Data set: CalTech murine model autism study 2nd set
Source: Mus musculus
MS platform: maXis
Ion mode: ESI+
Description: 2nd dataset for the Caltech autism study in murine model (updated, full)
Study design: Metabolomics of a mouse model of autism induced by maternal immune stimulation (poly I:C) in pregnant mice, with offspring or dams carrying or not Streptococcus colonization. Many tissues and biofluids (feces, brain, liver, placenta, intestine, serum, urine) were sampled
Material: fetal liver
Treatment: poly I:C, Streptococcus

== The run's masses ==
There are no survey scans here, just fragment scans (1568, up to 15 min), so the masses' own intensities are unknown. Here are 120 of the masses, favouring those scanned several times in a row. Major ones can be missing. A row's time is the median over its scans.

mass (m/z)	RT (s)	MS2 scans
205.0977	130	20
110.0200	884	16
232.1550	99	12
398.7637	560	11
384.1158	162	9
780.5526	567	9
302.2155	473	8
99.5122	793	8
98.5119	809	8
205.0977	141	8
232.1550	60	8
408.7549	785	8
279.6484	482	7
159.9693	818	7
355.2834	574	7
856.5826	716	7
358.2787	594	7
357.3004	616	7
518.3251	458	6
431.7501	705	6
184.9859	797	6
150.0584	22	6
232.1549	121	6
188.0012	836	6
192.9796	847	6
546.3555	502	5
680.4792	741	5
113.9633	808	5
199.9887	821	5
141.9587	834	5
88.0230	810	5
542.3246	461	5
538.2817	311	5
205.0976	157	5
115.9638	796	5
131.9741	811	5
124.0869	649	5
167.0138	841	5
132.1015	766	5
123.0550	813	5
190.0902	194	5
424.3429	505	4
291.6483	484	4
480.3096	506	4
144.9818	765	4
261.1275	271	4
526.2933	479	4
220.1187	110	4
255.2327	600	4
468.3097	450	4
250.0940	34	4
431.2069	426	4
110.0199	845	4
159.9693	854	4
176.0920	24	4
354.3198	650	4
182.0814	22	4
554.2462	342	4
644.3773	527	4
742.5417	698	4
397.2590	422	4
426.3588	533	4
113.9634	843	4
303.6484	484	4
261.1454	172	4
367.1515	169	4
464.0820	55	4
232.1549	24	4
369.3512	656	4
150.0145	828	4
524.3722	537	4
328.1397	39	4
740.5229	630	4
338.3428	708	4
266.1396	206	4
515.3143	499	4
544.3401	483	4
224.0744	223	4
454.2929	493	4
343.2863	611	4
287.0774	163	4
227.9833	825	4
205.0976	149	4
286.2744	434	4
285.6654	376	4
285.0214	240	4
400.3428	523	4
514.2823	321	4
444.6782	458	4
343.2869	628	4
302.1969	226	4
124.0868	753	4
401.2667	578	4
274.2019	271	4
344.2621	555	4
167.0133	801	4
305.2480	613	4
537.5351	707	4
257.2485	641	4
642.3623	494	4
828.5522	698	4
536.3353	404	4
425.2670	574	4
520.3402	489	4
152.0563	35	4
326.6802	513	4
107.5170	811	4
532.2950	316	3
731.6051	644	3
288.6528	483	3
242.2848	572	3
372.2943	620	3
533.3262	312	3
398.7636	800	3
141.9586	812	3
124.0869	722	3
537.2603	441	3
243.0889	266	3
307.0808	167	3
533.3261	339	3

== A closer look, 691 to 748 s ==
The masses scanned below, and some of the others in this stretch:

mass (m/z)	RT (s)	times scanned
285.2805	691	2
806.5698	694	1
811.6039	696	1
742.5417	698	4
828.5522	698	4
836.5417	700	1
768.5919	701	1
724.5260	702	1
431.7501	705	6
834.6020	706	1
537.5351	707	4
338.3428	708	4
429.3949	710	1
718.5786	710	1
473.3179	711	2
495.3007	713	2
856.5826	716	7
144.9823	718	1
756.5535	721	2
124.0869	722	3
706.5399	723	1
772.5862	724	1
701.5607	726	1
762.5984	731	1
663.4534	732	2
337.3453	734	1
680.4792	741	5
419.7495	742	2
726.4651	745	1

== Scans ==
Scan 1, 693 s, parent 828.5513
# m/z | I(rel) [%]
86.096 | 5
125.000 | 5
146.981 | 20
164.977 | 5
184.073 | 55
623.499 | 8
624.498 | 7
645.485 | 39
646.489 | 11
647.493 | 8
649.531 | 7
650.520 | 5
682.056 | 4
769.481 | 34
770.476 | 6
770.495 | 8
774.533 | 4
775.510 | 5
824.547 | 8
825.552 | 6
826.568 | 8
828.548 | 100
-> Best ion formula, uncertain: C46H80NNaO8P+. Class: Glycerophospholipids.
Assigned peaks:
- 86.096: C5H12N+
- 769.481: C43H71NaO8P+
- 770.476: C42H70NNaO8P+
- 828.548: precursor

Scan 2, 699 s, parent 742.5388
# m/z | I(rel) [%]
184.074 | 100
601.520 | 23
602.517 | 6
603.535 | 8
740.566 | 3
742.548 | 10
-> Composition C41H77NO8P+; not identified further.
Assigned peaks:
- 184.074: C5H15NO4P+
- 601.520: C39H69O4+
- 602.517: C38H68NO4+
- 603.535: C39H71O4+

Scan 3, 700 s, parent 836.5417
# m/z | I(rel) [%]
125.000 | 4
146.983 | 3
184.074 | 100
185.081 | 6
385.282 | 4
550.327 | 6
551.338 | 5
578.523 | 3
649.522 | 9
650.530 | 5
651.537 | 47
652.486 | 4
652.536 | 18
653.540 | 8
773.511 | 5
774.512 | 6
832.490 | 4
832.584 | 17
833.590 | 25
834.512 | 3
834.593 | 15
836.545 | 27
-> Ion C46H79NO10P+, likely [M+H]+ of C46H78NO10P; structure open.
Assigned peaks:
- 184.074: C5H15NO4P+
- 185.081: C9H13O4+
- 650.530: C39H73NO4P+
- 773.511: C45H74O8P+
- 836.545: precursor

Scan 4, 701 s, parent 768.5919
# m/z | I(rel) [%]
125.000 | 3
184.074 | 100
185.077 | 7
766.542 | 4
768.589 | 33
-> ether phosphatidylcholine; PC O-36:4; C44H82NO7P; [M+H]+.
Assigned peaks:
- 184.074: C5H15NO4P+
- 768.589: precursor

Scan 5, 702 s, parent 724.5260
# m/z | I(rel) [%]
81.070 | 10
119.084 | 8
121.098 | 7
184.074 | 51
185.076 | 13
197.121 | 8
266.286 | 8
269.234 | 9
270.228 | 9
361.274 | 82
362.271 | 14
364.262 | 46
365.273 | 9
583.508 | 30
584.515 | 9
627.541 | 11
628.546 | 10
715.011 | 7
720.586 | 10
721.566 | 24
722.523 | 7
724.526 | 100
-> Composition C41H75NO7P+; not identified further.
Assigned peaks:
- 81.070: C6H9+
- 184.074: C5H15NO4P+
- 266.286: C18H36N+
- 361.274: C23H37O3+
- 362.271: C22H36NO3+
- 365.273: C25H35NO+•
- 583.508: C39H67O3+

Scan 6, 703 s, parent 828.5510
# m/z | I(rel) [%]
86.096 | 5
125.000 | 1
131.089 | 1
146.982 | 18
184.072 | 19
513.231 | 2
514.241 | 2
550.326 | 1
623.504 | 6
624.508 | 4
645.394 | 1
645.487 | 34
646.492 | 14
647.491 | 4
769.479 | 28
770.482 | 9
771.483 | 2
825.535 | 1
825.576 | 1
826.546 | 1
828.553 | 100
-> Composition C46H80NNaO8P+; not identified further. Class: Glycerophospholipids.
Assigned peaks:
- 86.096: C5H12N+
- 146.982: C2H5NaO4P+
- 769.479: C43H71NaO8P+
- 828.553: precursor

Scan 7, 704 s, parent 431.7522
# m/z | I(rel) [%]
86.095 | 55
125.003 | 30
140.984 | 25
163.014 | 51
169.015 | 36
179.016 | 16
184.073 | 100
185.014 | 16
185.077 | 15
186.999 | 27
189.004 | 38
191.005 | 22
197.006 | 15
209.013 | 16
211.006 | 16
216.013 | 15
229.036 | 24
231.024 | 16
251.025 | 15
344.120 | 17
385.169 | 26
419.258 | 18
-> Fragments with one fitting formula: 86.095 C5H12N+.

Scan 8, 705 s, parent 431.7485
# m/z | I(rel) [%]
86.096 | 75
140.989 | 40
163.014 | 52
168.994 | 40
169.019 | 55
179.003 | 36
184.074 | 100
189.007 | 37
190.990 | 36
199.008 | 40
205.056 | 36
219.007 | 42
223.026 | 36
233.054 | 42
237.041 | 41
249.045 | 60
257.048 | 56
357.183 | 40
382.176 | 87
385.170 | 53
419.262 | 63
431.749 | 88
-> Fragments with one fitting formula: 86.096 C5H12N+.

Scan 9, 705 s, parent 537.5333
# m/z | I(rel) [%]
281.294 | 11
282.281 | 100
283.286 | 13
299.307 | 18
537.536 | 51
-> Ion C34H69N2O2+, likely [M+H]+ of C34H68N2O2; structure open. Class: Fatty Acyls.
Assigned peaks:
- 281.294: C18H37N2+
- 282.281: C18H36NO+
- 299.307: C18H39N2O+
- 537.536: precursor
Structure candidates for C34H68N2O2 [M+H]+, most likely first:
- N-[2-(hexadecanoylamino)ethyl]hexadecanamide, CCCCCCCCCCCCCCCC(=O)NCCNC(=O)CCCCCCCCCCCCCCC: 0.58
- not listed: 0.42

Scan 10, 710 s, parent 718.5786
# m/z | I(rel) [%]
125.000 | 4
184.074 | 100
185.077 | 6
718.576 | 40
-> [M+H]+ of PC O-32:1, C40H80NO7P (rule-based lipid annotation). Sum composition; the individual chains are not resolved.
Assigned peaks:
- 125.000: C2H6O4P+
- 184.074: C5H15NO4P+
- 718.576: precursor

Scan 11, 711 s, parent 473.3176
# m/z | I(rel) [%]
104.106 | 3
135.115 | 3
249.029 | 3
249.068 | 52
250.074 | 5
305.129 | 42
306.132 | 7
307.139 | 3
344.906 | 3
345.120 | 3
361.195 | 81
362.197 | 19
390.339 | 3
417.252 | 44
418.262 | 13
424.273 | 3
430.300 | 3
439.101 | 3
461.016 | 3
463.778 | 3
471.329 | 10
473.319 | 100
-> Ion C29H46O3P+, likely [M+H]+ of C29H45O3P; structure open. Class: Benzene and substituted derivatives.
Assigned peaks:
- 249.068: C13H14O3P+
- 305.129: C17H22O3P+
- 361.195: C21H30O3P+
- 418.262: C25H39O3P+•
- 473.319: precursor
Structure candidates for C29H45O3P [M+H]+, most likely first:
- CC(C)(C)c1ccc(OP(C)(=O)Oc2ccc(C(C)(C)C)cc2C(C)(C)C)c(C(C)(C)C)c1: 0.25
- bis(2,4-ditert-butylphenyl) methyl phosphite, COP(Oc1ccc(C(C)(C)C)cc1C(C)(C)C)Oc1ccc(C(C)(C)C)cc1C(C)(C)C: 0.14
- Cc1cc(C(C)(C)C)c(OP(O)Oc2ccc(C(C)(C)C)cc2C(C)(C)C)c(C(C)(C)C)c1: 0.11
- not listed: 0.50

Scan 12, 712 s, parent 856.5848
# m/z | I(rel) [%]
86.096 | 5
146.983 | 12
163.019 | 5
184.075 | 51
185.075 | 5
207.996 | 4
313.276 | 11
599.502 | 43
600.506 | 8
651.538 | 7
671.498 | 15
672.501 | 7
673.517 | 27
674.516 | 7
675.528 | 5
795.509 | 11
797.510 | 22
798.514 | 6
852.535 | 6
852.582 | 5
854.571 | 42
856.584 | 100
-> Best ion formula, uncertain: C50H83NO8P+.
Assigned peaks:
- 86.096: C5H12N+
- 146.983: C4H4O4P+
- 184.075: C12H10NO+
- 599.502: C39H67O4+
- 671.498: C38H72O7P+
- 797.510: C47H74O8P+
- 856.584: precursor

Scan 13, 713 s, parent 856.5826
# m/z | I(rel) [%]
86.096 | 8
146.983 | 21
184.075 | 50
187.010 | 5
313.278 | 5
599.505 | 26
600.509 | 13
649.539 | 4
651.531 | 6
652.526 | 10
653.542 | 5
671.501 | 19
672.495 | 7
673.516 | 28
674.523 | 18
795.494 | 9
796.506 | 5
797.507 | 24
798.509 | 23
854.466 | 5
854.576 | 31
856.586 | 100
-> Best ion formula, uncertain: C48H84NNaO8P+.
Assigned peaks:
- 86.096: C5H12N+
- 146.983: C4H4O4P+
- 313.278: C22H35N+•
- 797.507: C45H75NaO8P+
- 798.509: C44H74NNaO8P+
- 856.586: precursor

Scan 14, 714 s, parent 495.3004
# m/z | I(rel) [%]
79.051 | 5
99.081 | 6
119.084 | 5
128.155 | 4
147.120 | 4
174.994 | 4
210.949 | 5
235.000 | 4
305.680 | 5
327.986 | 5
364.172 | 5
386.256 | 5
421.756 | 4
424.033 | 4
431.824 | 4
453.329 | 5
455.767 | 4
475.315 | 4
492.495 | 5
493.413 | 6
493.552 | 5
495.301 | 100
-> Comes out with scan 11, and the two masses fit one molecule, C29H45O3P, as [M+H]+ there and [M+Na]+ here. That would make the ion C29H45NaO3P+.

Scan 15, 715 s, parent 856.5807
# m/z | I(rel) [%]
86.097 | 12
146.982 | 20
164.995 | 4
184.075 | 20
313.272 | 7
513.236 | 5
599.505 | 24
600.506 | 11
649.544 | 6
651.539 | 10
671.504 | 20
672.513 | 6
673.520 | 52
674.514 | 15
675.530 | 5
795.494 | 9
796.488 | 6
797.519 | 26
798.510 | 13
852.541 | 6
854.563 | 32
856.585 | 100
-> Ion C48H84NNaO8P+, likely [M+Na]+ of C48H84NO8P; structure open.
Assigned peaks:
- 86.097: C5H12N+
- 146.982: C2H5NaO4P+
- 513.236: C27H39NaO6P+
- 798.510: C44H74NNaO8P+
- 856.585: precursor

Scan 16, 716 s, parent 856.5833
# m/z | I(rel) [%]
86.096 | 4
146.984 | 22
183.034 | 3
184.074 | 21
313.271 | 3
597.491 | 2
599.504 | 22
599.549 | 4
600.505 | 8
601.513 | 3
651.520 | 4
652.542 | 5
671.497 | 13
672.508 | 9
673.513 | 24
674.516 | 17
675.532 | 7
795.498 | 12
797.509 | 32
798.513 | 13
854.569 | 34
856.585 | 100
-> Best ion formula, uncertain: C48H84NNaO8P+. This scan alone may not settle the call.
Assigned peaks:
- 86.096: C5H12N+
- 146.984: C4H4O4P+
- 597.491: C39H65O4+
- 797.509: C45H75NaO8P+
- 856.585: precursor

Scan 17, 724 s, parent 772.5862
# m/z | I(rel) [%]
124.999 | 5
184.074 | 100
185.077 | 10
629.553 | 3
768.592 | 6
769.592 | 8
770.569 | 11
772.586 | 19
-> Composition C43H83NO8P+; not identified further.
Assigned peaks:
- 124.999: C2H6O4P+
- 184.074: C5H15NO4P+
- 772.586: precursor

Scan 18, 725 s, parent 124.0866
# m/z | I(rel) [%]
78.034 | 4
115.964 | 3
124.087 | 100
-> Ion C6H10N3+, likely [M+H]+ of C6H9N3; structure open. This scan alone may not settle the call.
Assigned peaks:
- 78.034: C5H4N+
- 124.087: precursor
Structure candidates for C6H9N3 [M+H]+, most likely first:
- benzene-1,3,5-triamine, Nc1cc(N)cc(N)c1: 0.12
- benzene-1,2,4-triamine, Nc1ccc(N)c(N)c1: 0.04
- 4-methylpyridine-2,3-diamine, Cc1ccnc(N)c1N: 0.03
- not listed: 0.81

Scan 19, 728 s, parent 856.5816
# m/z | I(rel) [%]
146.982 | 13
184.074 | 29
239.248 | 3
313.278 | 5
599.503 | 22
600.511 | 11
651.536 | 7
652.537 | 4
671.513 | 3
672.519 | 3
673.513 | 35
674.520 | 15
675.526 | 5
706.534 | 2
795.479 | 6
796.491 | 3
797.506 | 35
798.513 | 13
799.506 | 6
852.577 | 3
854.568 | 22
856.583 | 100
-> Ion C48H84NNaO8P+, likely [M+Na]+ of C48H84NO8P; structure open.
Assigned peaks:
- 146.982: C2H5NaO4P+
- 313.278: C22H35N+•
- 652.537: C37H76NNaO4P+
- 797.506: C45H75NaO8P+
- 798.513: C45H76NaO8P+•
- 856.583: precursor

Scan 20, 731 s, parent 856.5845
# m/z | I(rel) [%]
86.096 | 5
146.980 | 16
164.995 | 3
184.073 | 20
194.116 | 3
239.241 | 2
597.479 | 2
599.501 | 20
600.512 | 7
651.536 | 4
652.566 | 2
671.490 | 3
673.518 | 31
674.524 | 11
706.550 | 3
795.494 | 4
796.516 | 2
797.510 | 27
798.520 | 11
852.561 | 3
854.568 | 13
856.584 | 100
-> Probably PC 40:6, C48H84NO8P, as [M+Na]+.
Assigned peaks:
- 86.096: C5H12N+
- 194.116: C9H17NNaO2+
- 797.510: C45H75NaO8P+
- 798.520: C45H76NaO8P+•
- 856.584: precursor

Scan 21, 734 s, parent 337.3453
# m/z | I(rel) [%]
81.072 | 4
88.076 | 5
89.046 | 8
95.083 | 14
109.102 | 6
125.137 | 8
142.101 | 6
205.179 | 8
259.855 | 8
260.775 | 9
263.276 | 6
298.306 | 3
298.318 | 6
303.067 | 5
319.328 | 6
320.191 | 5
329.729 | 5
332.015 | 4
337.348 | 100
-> Fragments with one fitting formula: 109.102 C8H13+, 88.076 C4H10NO+.

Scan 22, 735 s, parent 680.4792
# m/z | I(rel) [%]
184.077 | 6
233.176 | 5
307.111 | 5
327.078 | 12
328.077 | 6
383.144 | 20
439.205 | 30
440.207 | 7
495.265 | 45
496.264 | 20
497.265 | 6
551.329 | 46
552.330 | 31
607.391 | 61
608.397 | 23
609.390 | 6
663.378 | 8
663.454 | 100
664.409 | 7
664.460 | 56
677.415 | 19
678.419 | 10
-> [M+NH4]+ of C42H63O4P; probably Tris(2,4-di-tert-butylphenyl)phosphate, CC(C)(C)c1ccc(OP(=O)(Oc2ccc(C(C)(C)C)cc2C(C)(C)C)Oc2ccc(C(C)(C)C)cc2C(C)(C)C)c(C(C)(C)C)c1 or a near isomer.
Assigned peaks:
- 327.078: C18H16O4P+
- 439.205: C26H32O4P+
- 495.265: C30H40O4P+
- 496.264: C29H39NO4P+
- 551.329: C34H48O4P+
- 607.391: C38H56O4P+
- 663.454: C42H64O4P+
- 664.460: C42H65O4P+•
Structure candidates for C42H63O4P [M+NH4]+, most likely first:
- Tris(2,4-di-tert-butylphenyl)phosphate, CC(C)(C)c1ccc(OP(=O)(Oc2ccc(C(C)(C)C)cc2C(C)(C)C)Oc2ccc(C(C)(C)C)cc2C(C)(C)C)c(C(C)(C)C)c1: 0.39
- not listed: 0.61

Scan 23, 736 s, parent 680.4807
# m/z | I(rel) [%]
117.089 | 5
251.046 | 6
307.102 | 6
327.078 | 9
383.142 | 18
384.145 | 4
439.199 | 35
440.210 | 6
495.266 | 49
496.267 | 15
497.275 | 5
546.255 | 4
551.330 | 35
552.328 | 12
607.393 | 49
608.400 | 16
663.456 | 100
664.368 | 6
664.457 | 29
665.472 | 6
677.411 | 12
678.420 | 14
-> [M+NH4]+ of C42H63O4P; probably Tris(2,4-di-tert-butylphenyl)phosphate, CC(C)(C)c1ccc(OP(=O)(Oc2ccc(C(C)(C)C)cc2C(C)(C)C)Oc2ccc(C(C)(C)C)cc2C(C)(C)C)c(C(C)(C)C)c1 or a near isomer.
Assigned peaks:
- 251.046: C12H12O4P+
- 383.142: C22H24O4P+
- 495.266: C30H40O4P+
- 551.330: C34H48O4P+
- 552.328: C33H47NO4P+
- 607.393: C38H56O4P+
- 608.400: C38H57O4P+•
- 663.456: C42H64O4P+
Structure candidates for C42H63O4P [M+NH4]+, most likely first:
- Tris(2,4-di-tert-butylphenyl)phosphate, CC(C)(C)c1ccc(OP(=O)(Oc2ccc(C(C)(C)C)cc2C(C)(C)C)Oc2ccc(C(C)(C)C)cc2C(C)(C)C)c(C(C)(C)C)c1: 0.36
- not listed: 0.64

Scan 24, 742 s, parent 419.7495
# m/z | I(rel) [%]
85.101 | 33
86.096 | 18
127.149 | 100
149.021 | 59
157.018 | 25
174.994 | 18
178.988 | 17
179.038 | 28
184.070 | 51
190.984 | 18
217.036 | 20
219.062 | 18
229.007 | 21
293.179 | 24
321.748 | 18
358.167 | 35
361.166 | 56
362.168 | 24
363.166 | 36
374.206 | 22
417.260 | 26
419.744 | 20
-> Fragments with one fitting formula: 127.149 C9H19+, 86.096 C5H12N+, 85.101 C6H13+.

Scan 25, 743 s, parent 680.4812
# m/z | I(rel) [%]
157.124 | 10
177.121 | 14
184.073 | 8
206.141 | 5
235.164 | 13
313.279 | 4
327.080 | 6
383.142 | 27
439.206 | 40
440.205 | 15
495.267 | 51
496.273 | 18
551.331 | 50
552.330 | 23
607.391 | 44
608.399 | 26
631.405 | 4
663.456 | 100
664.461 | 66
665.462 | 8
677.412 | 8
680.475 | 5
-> [M+NH4]+ of C42H63O4P; probably Tris(2,4-di-tert-butylphenyl)phosphate, CC(C)(C)c1ccc(OP(=O)(Oc2ccc(C(C)(C)C)cc2C(C)(C)C)Oc2ccc(C(C)(C)C)cc2C(C)(C)C)c(C(C)(C)C)c1 or a near isomer. Class: Organic phosphoric acids and derivatives.
Assigned peaks:
- 184.073: C5H15NO4P+
- 383.142: C22H24O4P+
- 439.206: C26H32O4P+
- 495.267: C30H40O4P+
- 551.331: C34H48O4P+
- 607.391: C38H56O4P+
- 608.399: C38H57O4P+•
- 663.456: C42H64O4P+
- 664.461: C42H65O4P+•
- 680.475: precursor
Structure candidates for C42H63O4P [M+NH4]+, most likely first:
- Tris(2,4-di-tert-butylphenyl)phosphate, CC(C)(C)c1ccc(OP(=O)(Oc2ccc(C(C)(C)C)cc2C(C)(C)C)Oc2ccc(C(C)(C)C)cc2C(C)(C)C)c(C(C)(C)C)c1: 0.38
- not listed: 0.62

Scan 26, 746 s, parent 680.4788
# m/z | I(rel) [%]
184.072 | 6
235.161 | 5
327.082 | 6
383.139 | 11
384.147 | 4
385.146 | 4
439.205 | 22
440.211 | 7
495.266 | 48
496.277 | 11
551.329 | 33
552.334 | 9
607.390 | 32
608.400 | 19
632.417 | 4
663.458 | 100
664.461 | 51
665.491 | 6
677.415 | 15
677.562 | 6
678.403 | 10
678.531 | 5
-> [M+NH4]+ of C42H63O4P; probably Tris(2,4-di-tert-butylphenyl)phosphate, CC(C)(C)c1ccc(OP(=O)(Oc2ccc(C(C)(C)C)cc2C(C)(C)C)Oc2ccc(C(C)(C)C)cc2C(C)(C)C)c(C(C)(C)C)c1 or a near isomer.
Assigned peaks:
- 184.072: C5H15NO4P+
- 383.139: C22H24O4P+
- 439.205: C26H32O4P+
- 495.266: C30H40O4P+
- 496.277: C30H41O4P+•
- 551.329: C34H48O4P+
- 607.390: C38H56O4P+
- 608.400: C38H57O4P+•
- 663.458: C42H64O4P+
- 664.461: C42H65O4P+•
Structure candidates for C42H63O4P [M+NH4]+, most likely first:
- Tris(2,4-di-tert-butylphenyl)phosphate, CC(C)(C)c1ccc(OP(=O)(Oc2ccc(C(C)(C)C)cc2C(C)(C)C)Oc2ccc(C(C)(C)C)cc2C(C)(C)C)c(C(C)(C)C)c1: 0.38
- not listed: 0.62

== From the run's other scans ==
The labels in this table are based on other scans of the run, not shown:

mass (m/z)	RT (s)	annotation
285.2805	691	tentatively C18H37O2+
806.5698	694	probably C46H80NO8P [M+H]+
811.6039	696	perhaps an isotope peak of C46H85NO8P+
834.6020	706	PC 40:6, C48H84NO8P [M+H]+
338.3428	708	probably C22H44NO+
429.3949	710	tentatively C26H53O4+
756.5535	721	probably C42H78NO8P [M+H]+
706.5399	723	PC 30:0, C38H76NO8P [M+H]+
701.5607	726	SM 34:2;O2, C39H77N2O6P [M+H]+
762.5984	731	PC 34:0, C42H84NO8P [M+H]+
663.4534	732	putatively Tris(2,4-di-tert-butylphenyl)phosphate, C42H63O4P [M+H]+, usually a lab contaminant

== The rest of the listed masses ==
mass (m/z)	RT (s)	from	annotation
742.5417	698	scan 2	C41H77NO8P+
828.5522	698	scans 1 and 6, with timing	probably [M+Na]+ of the molecule that gives 806.5698 (C46H80NO8P)
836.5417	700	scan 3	probably C46H78NO10P [M+H]+
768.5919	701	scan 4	PC O-36:4, C44H82NO7P [M+H]+
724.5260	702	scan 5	C41H75NO7P+
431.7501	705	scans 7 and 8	no label
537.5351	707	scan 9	probably C34H68N2O2 [M+H]+
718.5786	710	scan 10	PC O-32:1, C40H80NO7P [M+H]+
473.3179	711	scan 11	probably C29H45O3P [M+H]+
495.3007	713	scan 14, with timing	probably [M+Na]+ of the molecule that gives 473.3179 (C29H45O3P)
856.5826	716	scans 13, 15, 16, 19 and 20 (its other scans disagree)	likely PC 40:6, C48H84NO8P [M+Na]+
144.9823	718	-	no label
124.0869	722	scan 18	probably C6H9N3 [M+H]+
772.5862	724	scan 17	C43H83NO8P+
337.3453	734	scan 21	no label
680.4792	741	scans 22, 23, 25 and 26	likely Tris(2,4-di-tert-butylphenyl)phosphate or an isomer, C42H63O4P [M+NH4]+, usually a lab contaminant
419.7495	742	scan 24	no label
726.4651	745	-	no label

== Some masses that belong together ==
- At 694 s, 2 masses probably come from one molecule, C46H80NO8P: 806.5698 [M+H]+ and 828.5522 [M+Na]+.
- At 711 s, 2 masses probably come from one molecule, C29H45O3P: 473.3179 [M+H]+ and 495.3007 [M+Na]+.